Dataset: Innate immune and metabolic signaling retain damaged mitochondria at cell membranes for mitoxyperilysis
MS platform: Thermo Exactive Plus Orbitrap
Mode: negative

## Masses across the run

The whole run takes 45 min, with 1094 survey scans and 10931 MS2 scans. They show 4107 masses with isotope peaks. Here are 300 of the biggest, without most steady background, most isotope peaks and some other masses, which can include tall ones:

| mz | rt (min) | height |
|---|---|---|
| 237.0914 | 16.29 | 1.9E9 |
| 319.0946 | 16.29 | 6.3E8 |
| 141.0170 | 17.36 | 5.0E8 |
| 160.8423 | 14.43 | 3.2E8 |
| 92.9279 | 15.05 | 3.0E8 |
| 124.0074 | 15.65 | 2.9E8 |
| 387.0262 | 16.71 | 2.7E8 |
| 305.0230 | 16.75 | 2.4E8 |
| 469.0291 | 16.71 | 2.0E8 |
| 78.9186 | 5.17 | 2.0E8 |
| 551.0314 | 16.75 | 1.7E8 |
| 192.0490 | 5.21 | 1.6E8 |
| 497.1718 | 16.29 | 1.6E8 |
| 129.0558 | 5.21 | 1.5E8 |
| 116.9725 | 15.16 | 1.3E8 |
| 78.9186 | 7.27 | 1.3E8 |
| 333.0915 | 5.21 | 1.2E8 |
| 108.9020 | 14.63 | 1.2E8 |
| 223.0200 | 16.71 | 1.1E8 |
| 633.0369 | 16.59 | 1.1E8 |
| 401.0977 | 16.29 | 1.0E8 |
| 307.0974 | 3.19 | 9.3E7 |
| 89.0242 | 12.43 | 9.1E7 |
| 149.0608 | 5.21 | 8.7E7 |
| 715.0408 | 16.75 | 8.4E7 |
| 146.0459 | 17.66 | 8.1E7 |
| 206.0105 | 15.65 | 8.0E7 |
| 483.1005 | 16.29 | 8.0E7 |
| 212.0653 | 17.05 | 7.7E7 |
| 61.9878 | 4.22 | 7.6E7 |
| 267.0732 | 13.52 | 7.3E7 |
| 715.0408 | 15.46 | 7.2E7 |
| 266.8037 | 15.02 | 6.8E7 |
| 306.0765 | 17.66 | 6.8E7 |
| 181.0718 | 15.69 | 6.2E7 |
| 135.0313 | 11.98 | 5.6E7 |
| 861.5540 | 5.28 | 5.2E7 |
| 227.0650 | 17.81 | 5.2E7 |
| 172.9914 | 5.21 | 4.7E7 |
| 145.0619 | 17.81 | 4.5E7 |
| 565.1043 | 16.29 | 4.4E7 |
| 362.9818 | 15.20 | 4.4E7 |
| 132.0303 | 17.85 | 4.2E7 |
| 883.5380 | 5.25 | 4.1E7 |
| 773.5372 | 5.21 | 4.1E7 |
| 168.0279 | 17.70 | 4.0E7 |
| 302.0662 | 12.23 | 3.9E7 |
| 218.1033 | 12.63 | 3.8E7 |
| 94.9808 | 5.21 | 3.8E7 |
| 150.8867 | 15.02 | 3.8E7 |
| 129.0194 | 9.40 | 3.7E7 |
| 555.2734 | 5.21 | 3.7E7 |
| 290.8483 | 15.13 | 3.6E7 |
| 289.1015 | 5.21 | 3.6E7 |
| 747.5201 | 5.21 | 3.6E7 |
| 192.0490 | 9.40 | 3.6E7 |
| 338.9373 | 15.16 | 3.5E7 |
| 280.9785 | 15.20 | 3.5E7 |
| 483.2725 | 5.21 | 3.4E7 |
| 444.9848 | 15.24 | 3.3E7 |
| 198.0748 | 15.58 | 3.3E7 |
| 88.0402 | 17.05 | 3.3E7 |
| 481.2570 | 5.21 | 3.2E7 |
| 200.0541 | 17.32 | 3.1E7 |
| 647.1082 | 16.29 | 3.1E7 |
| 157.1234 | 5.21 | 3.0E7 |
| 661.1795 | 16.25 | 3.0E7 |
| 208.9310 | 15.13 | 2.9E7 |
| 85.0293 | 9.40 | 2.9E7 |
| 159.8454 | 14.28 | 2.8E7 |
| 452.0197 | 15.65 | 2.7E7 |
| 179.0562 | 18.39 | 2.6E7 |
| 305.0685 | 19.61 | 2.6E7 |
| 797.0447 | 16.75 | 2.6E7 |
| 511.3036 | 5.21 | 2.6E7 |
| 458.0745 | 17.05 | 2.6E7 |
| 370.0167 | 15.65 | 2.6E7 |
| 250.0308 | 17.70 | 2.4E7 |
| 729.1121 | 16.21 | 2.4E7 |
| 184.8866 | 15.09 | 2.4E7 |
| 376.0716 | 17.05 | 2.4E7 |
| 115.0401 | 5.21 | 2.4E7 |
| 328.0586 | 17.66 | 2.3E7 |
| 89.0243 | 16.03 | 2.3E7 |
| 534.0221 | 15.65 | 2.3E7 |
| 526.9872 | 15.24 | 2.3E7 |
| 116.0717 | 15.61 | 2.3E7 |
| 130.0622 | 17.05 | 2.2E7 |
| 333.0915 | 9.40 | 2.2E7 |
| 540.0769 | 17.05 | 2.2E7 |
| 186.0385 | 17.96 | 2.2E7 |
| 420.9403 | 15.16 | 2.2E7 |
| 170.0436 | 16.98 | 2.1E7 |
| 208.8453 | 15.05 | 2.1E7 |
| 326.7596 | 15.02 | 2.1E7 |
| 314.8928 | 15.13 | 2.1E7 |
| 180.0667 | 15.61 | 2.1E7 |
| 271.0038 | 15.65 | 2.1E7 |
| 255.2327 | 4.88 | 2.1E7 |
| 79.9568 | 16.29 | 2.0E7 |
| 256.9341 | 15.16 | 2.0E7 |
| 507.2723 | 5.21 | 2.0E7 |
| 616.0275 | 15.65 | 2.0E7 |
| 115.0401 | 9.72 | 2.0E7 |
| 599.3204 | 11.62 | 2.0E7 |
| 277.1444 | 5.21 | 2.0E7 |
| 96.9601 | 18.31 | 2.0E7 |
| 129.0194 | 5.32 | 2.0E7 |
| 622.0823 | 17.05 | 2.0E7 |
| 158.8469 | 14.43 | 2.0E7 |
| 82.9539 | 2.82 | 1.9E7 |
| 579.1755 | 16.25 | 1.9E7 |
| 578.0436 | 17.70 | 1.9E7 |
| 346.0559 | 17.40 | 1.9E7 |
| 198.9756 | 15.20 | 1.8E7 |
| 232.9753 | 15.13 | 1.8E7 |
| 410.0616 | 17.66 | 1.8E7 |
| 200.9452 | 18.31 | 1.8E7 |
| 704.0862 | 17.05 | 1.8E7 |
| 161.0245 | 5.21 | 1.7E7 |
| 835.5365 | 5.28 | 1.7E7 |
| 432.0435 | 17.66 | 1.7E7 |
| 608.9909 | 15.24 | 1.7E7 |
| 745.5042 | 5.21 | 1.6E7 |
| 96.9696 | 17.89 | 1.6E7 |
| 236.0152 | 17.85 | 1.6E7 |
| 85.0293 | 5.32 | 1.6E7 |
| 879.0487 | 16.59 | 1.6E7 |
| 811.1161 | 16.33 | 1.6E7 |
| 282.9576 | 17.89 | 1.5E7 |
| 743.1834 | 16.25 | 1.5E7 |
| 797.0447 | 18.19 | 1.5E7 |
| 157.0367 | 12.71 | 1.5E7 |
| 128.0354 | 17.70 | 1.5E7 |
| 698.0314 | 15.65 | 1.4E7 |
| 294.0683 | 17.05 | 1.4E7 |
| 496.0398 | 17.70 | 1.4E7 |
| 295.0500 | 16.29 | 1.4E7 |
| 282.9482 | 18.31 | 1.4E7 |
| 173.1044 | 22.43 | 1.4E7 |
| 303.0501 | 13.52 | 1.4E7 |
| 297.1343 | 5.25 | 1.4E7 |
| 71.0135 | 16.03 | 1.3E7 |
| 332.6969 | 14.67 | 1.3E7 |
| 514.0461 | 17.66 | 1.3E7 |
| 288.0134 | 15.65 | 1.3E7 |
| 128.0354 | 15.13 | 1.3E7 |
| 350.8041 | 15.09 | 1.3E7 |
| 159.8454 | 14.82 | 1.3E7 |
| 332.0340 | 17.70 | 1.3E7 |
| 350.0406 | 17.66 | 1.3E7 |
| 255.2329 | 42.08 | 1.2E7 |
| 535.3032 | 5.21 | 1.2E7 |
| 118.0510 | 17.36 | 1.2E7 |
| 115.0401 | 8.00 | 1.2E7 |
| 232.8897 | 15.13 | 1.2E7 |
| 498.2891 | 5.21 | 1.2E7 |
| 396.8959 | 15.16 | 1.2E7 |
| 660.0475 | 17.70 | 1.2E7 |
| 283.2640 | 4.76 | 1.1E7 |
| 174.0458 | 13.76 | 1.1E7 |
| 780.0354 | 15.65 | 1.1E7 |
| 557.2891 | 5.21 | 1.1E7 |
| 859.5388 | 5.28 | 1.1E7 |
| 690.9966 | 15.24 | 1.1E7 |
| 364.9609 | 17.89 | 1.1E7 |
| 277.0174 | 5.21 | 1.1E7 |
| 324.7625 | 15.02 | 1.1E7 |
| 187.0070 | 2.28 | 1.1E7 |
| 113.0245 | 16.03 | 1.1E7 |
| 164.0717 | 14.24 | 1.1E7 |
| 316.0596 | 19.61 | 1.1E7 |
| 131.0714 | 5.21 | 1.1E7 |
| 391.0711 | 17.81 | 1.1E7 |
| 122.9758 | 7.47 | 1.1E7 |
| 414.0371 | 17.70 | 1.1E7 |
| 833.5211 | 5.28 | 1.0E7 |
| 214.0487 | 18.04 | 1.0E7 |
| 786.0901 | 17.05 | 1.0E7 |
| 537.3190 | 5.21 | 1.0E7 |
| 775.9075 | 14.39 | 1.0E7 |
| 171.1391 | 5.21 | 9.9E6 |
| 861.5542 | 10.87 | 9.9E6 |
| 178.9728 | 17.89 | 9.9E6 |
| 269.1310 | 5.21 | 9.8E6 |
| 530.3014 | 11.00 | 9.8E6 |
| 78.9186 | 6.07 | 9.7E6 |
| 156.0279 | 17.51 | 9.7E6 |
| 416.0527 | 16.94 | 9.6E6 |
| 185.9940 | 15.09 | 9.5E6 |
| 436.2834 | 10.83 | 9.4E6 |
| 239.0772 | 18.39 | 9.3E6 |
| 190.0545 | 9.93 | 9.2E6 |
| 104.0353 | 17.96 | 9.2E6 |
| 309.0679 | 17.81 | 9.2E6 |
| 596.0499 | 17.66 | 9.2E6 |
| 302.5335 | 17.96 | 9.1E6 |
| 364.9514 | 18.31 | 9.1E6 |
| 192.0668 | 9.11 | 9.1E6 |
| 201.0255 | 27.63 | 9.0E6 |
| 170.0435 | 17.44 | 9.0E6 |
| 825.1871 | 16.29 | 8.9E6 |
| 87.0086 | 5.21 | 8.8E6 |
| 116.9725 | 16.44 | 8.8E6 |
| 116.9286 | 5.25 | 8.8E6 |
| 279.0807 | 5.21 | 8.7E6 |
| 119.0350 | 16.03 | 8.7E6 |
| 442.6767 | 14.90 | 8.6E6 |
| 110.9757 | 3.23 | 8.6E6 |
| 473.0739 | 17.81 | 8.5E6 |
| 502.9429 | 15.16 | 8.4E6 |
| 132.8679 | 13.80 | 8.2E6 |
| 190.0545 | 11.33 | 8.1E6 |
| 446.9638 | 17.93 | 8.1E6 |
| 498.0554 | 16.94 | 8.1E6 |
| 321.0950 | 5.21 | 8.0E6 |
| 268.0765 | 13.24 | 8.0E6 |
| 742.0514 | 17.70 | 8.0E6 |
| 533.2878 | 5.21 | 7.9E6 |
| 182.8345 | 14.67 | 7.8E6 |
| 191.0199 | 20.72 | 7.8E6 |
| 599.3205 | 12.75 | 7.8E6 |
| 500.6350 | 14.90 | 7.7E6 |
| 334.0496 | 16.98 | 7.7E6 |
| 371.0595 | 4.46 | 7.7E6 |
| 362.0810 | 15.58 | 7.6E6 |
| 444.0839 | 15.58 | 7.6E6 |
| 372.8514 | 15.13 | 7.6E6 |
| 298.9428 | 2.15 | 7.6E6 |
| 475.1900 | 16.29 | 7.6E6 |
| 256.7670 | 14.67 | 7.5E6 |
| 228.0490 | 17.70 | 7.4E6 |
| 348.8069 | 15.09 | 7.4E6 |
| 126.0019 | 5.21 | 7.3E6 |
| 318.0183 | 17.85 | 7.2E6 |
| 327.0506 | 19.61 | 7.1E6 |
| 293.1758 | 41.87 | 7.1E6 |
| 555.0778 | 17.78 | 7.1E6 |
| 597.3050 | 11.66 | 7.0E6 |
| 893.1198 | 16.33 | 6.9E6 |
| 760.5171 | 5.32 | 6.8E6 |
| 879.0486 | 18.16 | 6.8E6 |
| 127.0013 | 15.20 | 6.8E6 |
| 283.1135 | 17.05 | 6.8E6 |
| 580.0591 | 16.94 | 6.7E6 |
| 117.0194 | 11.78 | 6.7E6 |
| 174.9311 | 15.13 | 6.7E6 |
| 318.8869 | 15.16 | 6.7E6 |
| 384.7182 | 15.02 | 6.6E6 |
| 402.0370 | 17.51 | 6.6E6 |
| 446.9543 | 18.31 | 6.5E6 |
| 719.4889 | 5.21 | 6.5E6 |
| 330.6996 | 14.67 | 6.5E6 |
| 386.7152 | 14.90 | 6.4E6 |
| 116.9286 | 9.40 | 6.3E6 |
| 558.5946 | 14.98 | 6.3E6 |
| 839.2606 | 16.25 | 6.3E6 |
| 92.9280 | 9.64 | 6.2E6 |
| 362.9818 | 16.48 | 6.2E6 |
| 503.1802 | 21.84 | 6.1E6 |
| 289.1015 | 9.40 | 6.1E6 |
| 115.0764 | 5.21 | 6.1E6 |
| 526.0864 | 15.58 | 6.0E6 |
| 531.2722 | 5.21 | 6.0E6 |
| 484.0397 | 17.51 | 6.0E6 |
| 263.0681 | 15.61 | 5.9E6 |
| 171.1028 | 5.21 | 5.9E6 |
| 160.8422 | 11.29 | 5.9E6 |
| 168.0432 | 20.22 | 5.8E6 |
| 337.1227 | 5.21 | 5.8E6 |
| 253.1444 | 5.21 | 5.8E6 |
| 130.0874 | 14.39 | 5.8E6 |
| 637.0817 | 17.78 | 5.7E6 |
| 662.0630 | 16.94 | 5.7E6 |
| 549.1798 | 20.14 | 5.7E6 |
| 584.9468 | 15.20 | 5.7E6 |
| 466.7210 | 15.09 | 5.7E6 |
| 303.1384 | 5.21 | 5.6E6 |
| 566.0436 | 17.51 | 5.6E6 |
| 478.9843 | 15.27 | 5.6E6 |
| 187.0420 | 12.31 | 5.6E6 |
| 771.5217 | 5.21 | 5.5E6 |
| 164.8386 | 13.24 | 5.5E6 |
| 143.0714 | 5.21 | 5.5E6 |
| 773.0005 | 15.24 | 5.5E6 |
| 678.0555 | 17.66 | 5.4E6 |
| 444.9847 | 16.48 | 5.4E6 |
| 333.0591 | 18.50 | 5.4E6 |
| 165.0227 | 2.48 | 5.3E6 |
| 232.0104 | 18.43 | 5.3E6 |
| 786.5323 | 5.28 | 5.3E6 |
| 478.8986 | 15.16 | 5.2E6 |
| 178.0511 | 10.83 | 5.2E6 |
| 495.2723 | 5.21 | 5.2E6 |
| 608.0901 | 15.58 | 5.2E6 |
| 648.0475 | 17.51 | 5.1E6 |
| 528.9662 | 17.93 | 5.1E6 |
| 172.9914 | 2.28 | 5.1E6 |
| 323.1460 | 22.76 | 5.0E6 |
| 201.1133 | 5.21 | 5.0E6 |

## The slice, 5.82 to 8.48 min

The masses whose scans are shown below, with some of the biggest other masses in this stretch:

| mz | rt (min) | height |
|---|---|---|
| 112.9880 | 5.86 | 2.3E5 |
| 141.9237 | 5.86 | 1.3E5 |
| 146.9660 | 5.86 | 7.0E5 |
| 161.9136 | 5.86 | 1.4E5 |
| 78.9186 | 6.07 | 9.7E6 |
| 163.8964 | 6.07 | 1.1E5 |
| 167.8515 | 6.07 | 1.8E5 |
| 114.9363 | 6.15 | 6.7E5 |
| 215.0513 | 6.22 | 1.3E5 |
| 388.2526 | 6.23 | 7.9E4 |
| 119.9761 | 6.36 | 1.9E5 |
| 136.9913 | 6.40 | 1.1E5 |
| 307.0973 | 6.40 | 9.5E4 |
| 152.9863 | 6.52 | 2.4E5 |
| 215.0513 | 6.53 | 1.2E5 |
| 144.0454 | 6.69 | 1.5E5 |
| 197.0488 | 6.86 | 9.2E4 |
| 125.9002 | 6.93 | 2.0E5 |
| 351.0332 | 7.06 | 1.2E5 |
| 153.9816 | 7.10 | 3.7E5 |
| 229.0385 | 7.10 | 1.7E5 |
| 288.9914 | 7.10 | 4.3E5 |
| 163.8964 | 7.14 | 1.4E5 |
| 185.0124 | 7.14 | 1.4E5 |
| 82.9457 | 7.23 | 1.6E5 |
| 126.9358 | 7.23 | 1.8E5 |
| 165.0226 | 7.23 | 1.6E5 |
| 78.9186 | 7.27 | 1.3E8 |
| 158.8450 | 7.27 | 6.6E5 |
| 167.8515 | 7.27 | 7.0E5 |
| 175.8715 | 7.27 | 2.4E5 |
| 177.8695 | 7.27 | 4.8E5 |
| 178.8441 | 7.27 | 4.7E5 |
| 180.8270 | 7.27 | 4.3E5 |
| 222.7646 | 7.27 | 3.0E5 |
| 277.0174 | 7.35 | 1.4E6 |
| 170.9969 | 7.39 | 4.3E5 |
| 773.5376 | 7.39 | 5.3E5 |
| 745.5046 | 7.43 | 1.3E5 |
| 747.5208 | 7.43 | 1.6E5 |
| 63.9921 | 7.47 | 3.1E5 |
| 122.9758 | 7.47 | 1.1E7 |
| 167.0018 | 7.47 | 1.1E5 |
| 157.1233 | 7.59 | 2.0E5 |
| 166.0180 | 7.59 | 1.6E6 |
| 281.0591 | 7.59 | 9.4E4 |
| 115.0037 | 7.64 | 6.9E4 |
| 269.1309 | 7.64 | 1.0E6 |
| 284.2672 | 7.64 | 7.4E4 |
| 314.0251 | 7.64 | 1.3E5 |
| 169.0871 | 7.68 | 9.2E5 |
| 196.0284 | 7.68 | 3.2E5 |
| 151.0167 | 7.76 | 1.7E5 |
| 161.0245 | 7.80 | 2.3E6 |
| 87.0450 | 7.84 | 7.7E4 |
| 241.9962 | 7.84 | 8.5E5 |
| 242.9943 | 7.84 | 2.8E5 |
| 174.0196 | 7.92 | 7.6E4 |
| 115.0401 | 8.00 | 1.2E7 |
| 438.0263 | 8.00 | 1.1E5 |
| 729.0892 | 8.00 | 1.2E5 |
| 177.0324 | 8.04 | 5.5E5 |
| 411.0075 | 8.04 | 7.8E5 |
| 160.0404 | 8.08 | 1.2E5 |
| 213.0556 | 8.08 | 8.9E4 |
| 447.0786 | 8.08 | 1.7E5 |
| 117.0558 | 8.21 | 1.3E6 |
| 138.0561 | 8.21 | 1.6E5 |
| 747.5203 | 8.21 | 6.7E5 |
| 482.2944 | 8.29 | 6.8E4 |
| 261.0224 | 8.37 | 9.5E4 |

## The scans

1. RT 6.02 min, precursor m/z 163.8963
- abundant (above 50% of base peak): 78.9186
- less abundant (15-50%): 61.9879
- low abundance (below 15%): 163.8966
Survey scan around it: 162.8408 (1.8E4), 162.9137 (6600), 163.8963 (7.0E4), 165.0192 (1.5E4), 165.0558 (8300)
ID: Likely inorganic or metal-containing ion.

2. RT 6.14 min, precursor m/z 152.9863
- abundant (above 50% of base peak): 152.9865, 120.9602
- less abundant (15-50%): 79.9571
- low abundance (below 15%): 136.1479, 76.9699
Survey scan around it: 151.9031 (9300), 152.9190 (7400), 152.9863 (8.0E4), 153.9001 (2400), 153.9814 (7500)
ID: [M-H]- of C3H6O5S; best candidate, uncertain: 2-methoxy-2-oxoethanesulfonic acid, COC(=O)CS(=O)(=O)O. Class: Organic sulfonic acids and derivatives.
Ranked candidates for C3H6O5S [M-H]-: 2-methoxy-2-oxoethanesulfonic acid, COC(=O)CS(=O)(=O)O 53%; something else 47%
Fragment ions: m/z 76.9699 CHO2S- (loss of C2H4O3); m/z 120.9602 C2HO4S- (loss of CH4O); m/z 152.9865 precursor

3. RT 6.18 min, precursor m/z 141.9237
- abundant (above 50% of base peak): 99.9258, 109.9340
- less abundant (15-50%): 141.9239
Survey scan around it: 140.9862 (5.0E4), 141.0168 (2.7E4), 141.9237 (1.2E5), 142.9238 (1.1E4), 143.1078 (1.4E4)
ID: Likely inorganic or metal-containing ion.

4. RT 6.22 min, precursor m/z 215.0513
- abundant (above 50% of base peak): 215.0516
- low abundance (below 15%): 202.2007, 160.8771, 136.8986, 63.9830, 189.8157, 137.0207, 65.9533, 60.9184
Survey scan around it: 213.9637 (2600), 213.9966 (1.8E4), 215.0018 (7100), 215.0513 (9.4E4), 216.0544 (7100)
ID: Likely inorganic or metal-containing ion. This scan alone may not settle the call.

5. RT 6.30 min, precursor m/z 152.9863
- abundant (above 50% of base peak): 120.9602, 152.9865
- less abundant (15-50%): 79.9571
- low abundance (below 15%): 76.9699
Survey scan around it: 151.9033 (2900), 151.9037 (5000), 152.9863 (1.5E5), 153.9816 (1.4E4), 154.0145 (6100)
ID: [M-H]- of C3H6O5S; best candidate, uncertain: 2-methoxy-2-oxoethanesulfonic acid, COC(=O)CS(=O)(=O)O. Class: Organic sulfonic acids and derivatives.
Ranked candidates for C3H6O5S [M-H]-: 2-methoxy-2-oxoethanesulfonic acid, COC(=O)CS(=O)(=O)O 54%; something else 46%
Fragment ions: m/z 76.9699 CHO2S- (loss of C2H4O3); m/z 120.9602 C2HO4S- (loss of CH4O); m/z 152.9865 precursor

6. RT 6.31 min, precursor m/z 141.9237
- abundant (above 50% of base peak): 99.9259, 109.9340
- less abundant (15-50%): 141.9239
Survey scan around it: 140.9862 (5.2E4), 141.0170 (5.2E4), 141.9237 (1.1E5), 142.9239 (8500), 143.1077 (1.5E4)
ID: Likely inorganic or metal-containing ion.

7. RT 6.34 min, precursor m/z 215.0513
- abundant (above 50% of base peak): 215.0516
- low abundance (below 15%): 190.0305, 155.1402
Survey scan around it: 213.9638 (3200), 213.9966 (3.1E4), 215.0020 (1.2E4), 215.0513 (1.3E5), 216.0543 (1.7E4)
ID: Likely inorganic or metal-containing ion. This scan alone may not settle the call.

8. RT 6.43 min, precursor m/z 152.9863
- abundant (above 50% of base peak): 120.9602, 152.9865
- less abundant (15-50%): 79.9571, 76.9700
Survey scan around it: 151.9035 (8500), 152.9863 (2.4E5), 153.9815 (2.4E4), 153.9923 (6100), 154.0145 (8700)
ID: [M-H]- of C3H6O5S; best candidate, uncertain: 2-methoxy-2-oxoethanesulfonic acid, COC(=O)CS(=O)(=O)O. Class: Organic sulfonic acids and derivatives.
Ranked candidates for C3H6O5S [M-H]-: 2-methoxy-2-oxoethanesulfonic acid, COC(=O)CS(=O)(=O)O 54%; something else 46%
Fragment ions: m/z 76.9700 CHO2S- (loss of C2H4O3); m/z 120.9602 C2HO4S- (loss of CH4O); m/z 152.9865 precursor

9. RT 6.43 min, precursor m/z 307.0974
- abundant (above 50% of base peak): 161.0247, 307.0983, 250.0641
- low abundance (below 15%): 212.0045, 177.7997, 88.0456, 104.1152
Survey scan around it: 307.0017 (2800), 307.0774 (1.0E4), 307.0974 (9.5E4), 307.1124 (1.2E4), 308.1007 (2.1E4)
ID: Likely formula C19H16O4 ([M-H]-, ion C19H15O4-). Class: Coumarins and derivatives.
Ranked candidates for C19H16O4 [M-H]-: 3-(3-oxo-1-phenylbutyl)chromene-2,4-dione, CC(=O)CC(c1ccccc1)C1C(=O)Oc2ccccc2C1=O 5%; 4-hydroxy-3-(3-hydroxy-1-phenylbut-3-enyl)chromen-2-one, C=C(O)CC(c1ccccc1)c1c(O)c2ccccc2oc1=O 5%; something else 90%
Fragment ions: m/z 161.0247 C9H5O3- (loss of C10H10O); m/z 250.0641 C16H10O3-•; m/z 307.0983 precursor

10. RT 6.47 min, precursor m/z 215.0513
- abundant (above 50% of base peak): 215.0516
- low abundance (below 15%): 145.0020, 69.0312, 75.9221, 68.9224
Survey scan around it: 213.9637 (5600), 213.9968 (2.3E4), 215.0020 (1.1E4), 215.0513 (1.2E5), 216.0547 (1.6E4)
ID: Likely inorganic or metal-containing ion. This scan alone may not settle the call.

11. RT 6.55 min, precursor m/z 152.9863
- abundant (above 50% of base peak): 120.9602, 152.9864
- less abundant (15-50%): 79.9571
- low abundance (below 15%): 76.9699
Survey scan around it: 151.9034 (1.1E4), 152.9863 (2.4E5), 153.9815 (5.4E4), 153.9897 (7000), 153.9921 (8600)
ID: [M-H]- of C3H6O5S; best candidate, uncertain: 2-methoxy-2-oxoethanesulfonic acid, COC(=O)CS(=O)(=O)O.
Ranked candidates for C3H6O5S [M-H]-: 2-methoxy-2-oxoethanesulfonic acid, COC(=O)CS(=O)(=O)O 54%; something else 46%
Fragment ions: m/z 76.9699 CHO2S- (loss of C2H4O3); m/z 120.9602 C2HO4S- (loss of CH4O); m/z 152.9864 precursor

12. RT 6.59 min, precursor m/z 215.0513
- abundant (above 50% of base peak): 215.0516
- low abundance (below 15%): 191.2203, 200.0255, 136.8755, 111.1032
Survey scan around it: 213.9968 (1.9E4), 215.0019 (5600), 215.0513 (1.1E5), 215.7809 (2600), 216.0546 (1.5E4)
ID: Likely inorganic or metal-containing ion. This scan alone may not settle the call.

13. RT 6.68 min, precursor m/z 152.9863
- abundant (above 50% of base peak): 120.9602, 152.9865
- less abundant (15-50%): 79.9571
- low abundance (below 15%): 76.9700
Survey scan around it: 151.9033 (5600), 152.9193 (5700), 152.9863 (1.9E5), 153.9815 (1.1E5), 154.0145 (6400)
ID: [M-H]- of C3H6O5S; best candidate, uncertain: 2-methoxy-2-oxoethanesulfonic acid, COC(=O)CS(=O)(=O)O. Class: Organic sulfonic acids and derivatives.
Ranked candidates for C3H6O5S [M-H]-: 2-methoxy-2-oxoethanesulfonic acid, COC(=O)CS(=O)(=O)O 54%; something else 46%
Fragment ions: m/z 76.9700 CHO2S- (loss of C2H4O3); m/z 120.9602 C2HO4S- (loss of CH4O); m/z 152.9865 precursor

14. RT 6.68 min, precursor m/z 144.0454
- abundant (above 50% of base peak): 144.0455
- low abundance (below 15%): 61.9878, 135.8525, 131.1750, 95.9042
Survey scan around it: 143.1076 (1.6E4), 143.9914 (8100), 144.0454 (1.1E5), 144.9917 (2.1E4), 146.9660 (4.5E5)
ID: Best ion formula, uncertain: C9H6NO-.

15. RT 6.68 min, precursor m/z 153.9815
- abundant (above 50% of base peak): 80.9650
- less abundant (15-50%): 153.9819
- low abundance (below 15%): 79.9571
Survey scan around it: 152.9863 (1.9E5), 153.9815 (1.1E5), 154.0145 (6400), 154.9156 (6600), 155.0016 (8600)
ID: Likely formula C2H5NO5S ([M-H]-, ion C2H4NO5S-).
Fragment ions: m/z 80.9650 HO3S- (loss of C2H3NO2); m/z 153.9819 precursor

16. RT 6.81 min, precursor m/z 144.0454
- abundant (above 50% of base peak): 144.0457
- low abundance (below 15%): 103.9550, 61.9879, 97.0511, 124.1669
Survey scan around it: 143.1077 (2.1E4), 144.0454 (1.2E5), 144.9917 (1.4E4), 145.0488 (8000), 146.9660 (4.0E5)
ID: Best ion formula, uncertain: C9H6NO-.

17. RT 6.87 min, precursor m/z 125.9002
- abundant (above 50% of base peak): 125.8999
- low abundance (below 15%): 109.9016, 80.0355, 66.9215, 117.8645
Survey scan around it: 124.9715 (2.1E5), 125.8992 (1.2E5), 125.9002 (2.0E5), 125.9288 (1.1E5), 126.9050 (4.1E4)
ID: Likely inorganic or metal-containing ion. The spectrum may be mixed.

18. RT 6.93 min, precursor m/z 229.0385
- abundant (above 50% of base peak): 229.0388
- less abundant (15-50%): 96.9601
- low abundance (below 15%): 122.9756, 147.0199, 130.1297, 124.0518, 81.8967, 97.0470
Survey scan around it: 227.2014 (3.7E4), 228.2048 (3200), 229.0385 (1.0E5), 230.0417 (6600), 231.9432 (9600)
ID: Best ion formula, uncertain: C6H13O7S-.
Fragment ions: m/z 96.9601 HO4S- (loss of C6H12O3); m/z 122.9756 C2H3O4S- (loss of C4H10O3); m/z 229.0388 precursor

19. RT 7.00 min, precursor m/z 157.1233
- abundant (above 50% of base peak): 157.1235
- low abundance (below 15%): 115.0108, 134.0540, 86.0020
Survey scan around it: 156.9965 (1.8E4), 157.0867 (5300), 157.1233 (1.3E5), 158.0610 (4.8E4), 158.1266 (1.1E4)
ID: Composition C9H17O2-; not identified further.

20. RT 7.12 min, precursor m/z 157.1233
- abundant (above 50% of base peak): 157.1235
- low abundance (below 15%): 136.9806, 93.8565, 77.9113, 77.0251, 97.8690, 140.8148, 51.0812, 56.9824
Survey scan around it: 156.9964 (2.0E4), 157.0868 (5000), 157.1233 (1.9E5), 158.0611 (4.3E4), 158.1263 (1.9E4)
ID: Best ion formula, uncertain: C9H17O2-. This scan alone may not settle the call.

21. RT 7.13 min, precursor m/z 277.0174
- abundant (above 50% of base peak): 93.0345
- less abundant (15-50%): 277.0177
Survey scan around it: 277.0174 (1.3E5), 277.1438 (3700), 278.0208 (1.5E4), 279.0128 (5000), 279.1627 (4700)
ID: Low-mass fragments fit 93.0345 C6H5O-. Commonly read as 93.0345 (phenolate), though other structures fit. Formula candidates: C13H9O5S- 0.83. If right, neutral C13H10O5S, [M-H]-.

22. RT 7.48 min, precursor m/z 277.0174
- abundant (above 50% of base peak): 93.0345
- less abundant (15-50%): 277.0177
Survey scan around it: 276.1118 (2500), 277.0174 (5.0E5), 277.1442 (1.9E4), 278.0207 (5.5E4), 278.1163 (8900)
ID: Likely formula C13H10O5S ([M-H]-, ion C13H9O5S-).
Ranked candidates for C13H10O5S [M-H]-: 2-phenoxycarbonylbenzenesulfonic acid, O=C(Oc1ccccc1)c1ccccc1S(=O)(=O)O 28%; 4-phenoxycarbonylbenzenesulfonic acid, O=C(Oc1ccccc1)c1ccc(S(=O)(=O)O)cc1 8%; something else 64%
Fragment ions: m/z 93.0345 C6H5O- (loss of C7H4O4S); m/z 277.0177 precursor

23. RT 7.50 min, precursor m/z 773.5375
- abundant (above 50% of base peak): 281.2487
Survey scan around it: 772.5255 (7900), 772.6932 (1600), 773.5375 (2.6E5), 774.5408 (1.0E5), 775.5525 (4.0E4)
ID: Likely formula C42H79O10P ([M-H]-, ion C42H78O10P-).
Fragment ions: m/z 281.2487 C18H33O2-

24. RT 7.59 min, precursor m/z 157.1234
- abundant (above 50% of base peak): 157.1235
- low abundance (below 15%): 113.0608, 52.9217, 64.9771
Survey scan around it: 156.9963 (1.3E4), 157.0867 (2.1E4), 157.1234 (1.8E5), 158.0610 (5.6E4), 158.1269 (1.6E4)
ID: Likely formula C9H18O2 ([M-H]-, ion C9H17O2-).

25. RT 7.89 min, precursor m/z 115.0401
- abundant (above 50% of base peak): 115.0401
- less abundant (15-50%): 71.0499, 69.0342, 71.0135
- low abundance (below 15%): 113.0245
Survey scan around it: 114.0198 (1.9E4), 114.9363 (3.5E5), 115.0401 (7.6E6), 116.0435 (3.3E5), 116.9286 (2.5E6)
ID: Composition C5H7O3-; not identified further.
Fragment ions: m/z 69.0342 C4H5O- (loss of CH2O2); m/z 71.0135 C3H3O2- (loss of C2H4O); m/z 71.0499 C4H7O- (loss of CO2); m/z 115.0401 precursor

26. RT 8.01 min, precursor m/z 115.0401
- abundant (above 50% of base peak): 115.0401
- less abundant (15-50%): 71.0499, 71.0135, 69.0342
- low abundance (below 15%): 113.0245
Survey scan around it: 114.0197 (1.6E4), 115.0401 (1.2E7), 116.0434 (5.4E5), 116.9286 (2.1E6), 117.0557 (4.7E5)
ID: Composition C5H7O3-; not identified further.
Fragment ions: m/z 69.0342 C4H5O- (loss of CH2O2); m/z 71.0135 C3H3O2- (loss of C2H4O); m/z 71.0499 C4H7O- (loss of CO2); m/z 115.0401 precursor

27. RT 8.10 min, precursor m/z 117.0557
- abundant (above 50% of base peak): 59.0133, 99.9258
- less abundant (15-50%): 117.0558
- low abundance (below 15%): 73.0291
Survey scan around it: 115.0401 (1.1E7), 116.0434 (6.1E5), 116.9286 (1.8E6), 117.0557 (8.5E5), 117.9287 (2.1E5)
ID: Composition C5H9O3-; not identified further.
Fragment ions: m/z 59.0133 C2H3O2- (loss of C3H6O); m/z 73.0291 C3H5O2- (loss of C2H4O); m/z 117.0558 precursor

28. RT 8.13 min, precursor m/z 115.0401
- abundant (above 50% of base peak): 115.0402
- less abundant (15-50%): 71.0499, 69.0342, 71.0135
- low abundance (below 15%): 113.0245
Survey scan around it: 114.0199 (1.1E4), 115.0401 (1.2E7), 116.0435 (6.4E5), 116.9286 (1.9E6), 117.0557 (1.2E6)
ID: Composition C5H7O3-; not identified further.
Fragment ions: m/z 69.0342 C4H5O- (loss of CH2O2); m/z 71.0135 C3H3O2- (loss of C2H4O); m/z 71.0499 C4H7O- (loss of CO2); m/z 115.0402 precursor

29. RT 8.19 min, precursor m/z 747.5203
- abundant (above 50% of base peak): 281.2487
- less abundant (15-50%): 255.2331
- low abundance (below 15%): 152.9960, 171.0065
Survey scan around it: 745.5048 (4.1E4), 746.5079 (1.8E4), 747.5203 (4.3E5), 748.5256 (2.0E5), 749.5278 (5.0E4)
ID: [M-H]- of PG 16:0_18:1, C40H77O10P (rule-based lipid annotation).
Fragment ions: m/z 152.9960 C3H6O5P-; m/z 171.0065 C3H8O6P-; m/z 255.2331 C16H31O2-; m/z 281.2487 C18H33O2-

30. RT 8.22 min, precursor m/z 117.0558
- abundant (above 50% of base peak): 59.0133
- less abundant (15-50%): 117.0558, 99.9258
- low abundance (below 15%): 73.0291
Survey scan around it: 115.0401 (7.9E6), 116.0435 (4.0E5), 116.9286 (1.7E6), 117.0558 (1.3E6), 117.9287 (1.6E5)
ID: Composition C5H9O3-; not identified further.
Fragment ions: m/z 59.0133 C2H3O2- (loss of C3H6O); m/z 73.0291 C3H5O2- (loss of C2H4O); m/z 117.0558 precursor

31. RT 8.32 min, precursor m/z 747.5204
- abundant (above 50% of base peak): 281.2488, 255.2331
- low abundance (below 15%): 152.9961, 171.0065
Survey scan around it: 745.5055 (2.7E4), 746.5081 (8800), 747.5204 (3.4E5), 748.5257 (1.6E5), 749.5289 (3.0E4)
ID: PG 16:0_18:1, C40H77O10P, [M-H]-; phosphatidylglycerol (or its isomer BMP) by its class-specific fragments.
Fragment ions: m/z 152.9961 C3H6O5P-; m/z 171.0065 C3H8O6P-; m/z 255.2331 C16H31O2-; m/z 281.2488 C18H33O2-

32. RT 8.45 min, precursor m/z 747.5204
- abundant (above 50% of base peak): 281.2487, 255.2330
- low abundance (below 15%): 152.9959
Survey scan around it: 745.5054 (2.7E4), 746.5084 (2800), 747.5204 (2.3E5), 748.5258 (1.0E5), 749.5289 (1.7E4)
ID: Lipid: PG 16:0_18:1 (C40H77O10P, [M-H]-).
Fragment ions: m/z 152.9959 C3H6O5P-; m/z 255.2330 C16H31O2-; m/z 281.2487 C18H33O2-

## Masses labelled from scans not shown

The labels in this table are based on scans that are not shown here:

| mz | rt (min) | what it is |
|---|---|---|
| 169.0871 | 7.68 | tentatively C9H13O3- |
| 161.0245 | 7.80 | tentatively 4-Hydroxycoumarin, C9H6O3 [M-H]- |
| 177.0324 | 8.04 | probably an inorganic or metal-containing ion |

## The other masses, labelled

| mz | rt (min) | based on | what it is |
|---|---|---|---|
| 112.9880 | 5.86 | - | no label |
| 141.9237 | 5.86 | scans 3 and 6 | probably an inorganic or metal-containing ion |
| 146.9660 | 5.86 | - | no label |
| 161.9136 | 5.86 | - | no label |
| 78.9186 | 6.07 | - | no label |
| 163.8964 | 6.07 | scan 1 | probably an inorganic or metal-containing ion |
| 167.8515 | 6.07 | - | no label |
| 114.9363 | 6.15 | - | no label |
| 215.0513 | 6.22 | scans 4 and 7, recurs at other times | probably an inorganic or metal-containing ion (perhaps background, or a peak's tail) |
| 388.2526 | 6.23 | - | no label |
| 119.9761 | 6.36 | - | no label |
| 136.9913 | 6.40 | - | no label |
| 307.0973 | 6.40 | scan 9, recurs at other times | probably C19H16O4 [M-H]- (perhaps background, or a peak's tail) |
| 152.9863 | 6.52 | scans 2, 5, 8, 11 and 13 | tentatively 2-methoxy-2-oxoethanesulfonic acid, C3H6O5S [M-H]- |
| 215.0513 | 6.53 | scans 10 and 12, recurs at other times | probably an inorganic or metal-containing ion (perhaps background, or a peak's tail) |
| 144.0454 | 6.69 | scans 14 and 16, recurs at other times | tentatively C9H6NO- (perhaps background, or a peak's tail) |
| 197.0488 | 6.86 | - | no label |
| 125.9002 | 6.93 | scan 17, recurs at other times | probably an inorganic or metal-containing ion (perhaps background, or a peak's tail) |
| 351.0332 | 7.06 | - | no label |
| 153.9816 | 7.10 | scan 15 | probably C2H5NO5S [M-H]- |
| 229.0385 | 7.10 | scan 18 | tentatively C6H13O7S- |
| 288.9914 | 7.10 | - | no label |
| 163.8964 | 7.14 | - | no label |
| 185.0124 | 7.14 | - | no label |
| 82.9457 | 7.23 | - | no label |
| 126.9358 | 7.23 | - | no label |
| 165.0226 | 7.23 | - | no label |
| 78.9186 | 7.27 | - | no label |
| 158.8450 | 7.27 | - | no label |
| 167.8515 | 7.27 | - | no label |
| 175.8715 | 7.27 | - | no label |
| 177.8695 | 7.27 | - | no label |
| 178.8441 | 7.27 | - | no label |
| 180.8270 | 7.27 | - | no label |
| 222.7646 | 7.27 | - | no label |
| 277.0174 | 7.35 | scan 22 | probably C13H10O5S [M-H]- |
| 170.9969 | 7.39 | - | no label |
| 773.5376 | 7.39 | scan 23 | probably C42H79O10P [M-H]- |
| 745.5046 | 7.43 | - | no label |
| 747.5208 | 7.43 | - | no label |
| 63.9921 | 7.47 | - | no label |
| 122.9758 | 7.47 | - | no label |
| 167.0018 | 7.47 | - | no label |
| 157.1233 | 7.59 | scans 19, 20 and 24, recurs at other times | probably C9H18O2 [M-H]- (perhaps background, or a peak's tail) |
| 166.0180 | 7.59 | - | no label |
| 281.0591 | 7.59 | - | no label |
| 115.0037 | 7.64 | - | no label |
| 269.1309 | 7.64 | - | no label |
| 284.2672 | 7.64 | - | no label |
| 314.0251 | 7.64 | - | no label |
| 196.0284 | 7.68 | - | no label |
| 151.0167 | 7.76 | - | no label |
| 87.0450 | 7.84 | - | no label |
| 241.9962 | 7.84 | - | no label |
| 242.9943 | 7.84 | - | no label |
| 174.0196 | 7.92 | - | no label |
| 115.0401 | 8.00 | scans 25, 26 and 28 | C5H7O3- |
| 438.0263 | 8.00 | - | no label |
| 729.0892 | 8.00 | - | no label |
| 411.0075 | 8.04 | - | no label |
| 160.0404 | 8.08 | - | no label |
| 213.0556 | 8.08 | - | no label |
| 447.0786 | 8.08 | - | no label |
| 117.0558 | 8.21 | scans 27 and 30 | C5H9O3- |
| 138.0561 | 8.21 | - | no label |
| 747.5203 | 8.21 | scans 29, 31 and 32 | PG 16:0_18:1 or its isomer BMP, C40H77O10P [M-H]- |
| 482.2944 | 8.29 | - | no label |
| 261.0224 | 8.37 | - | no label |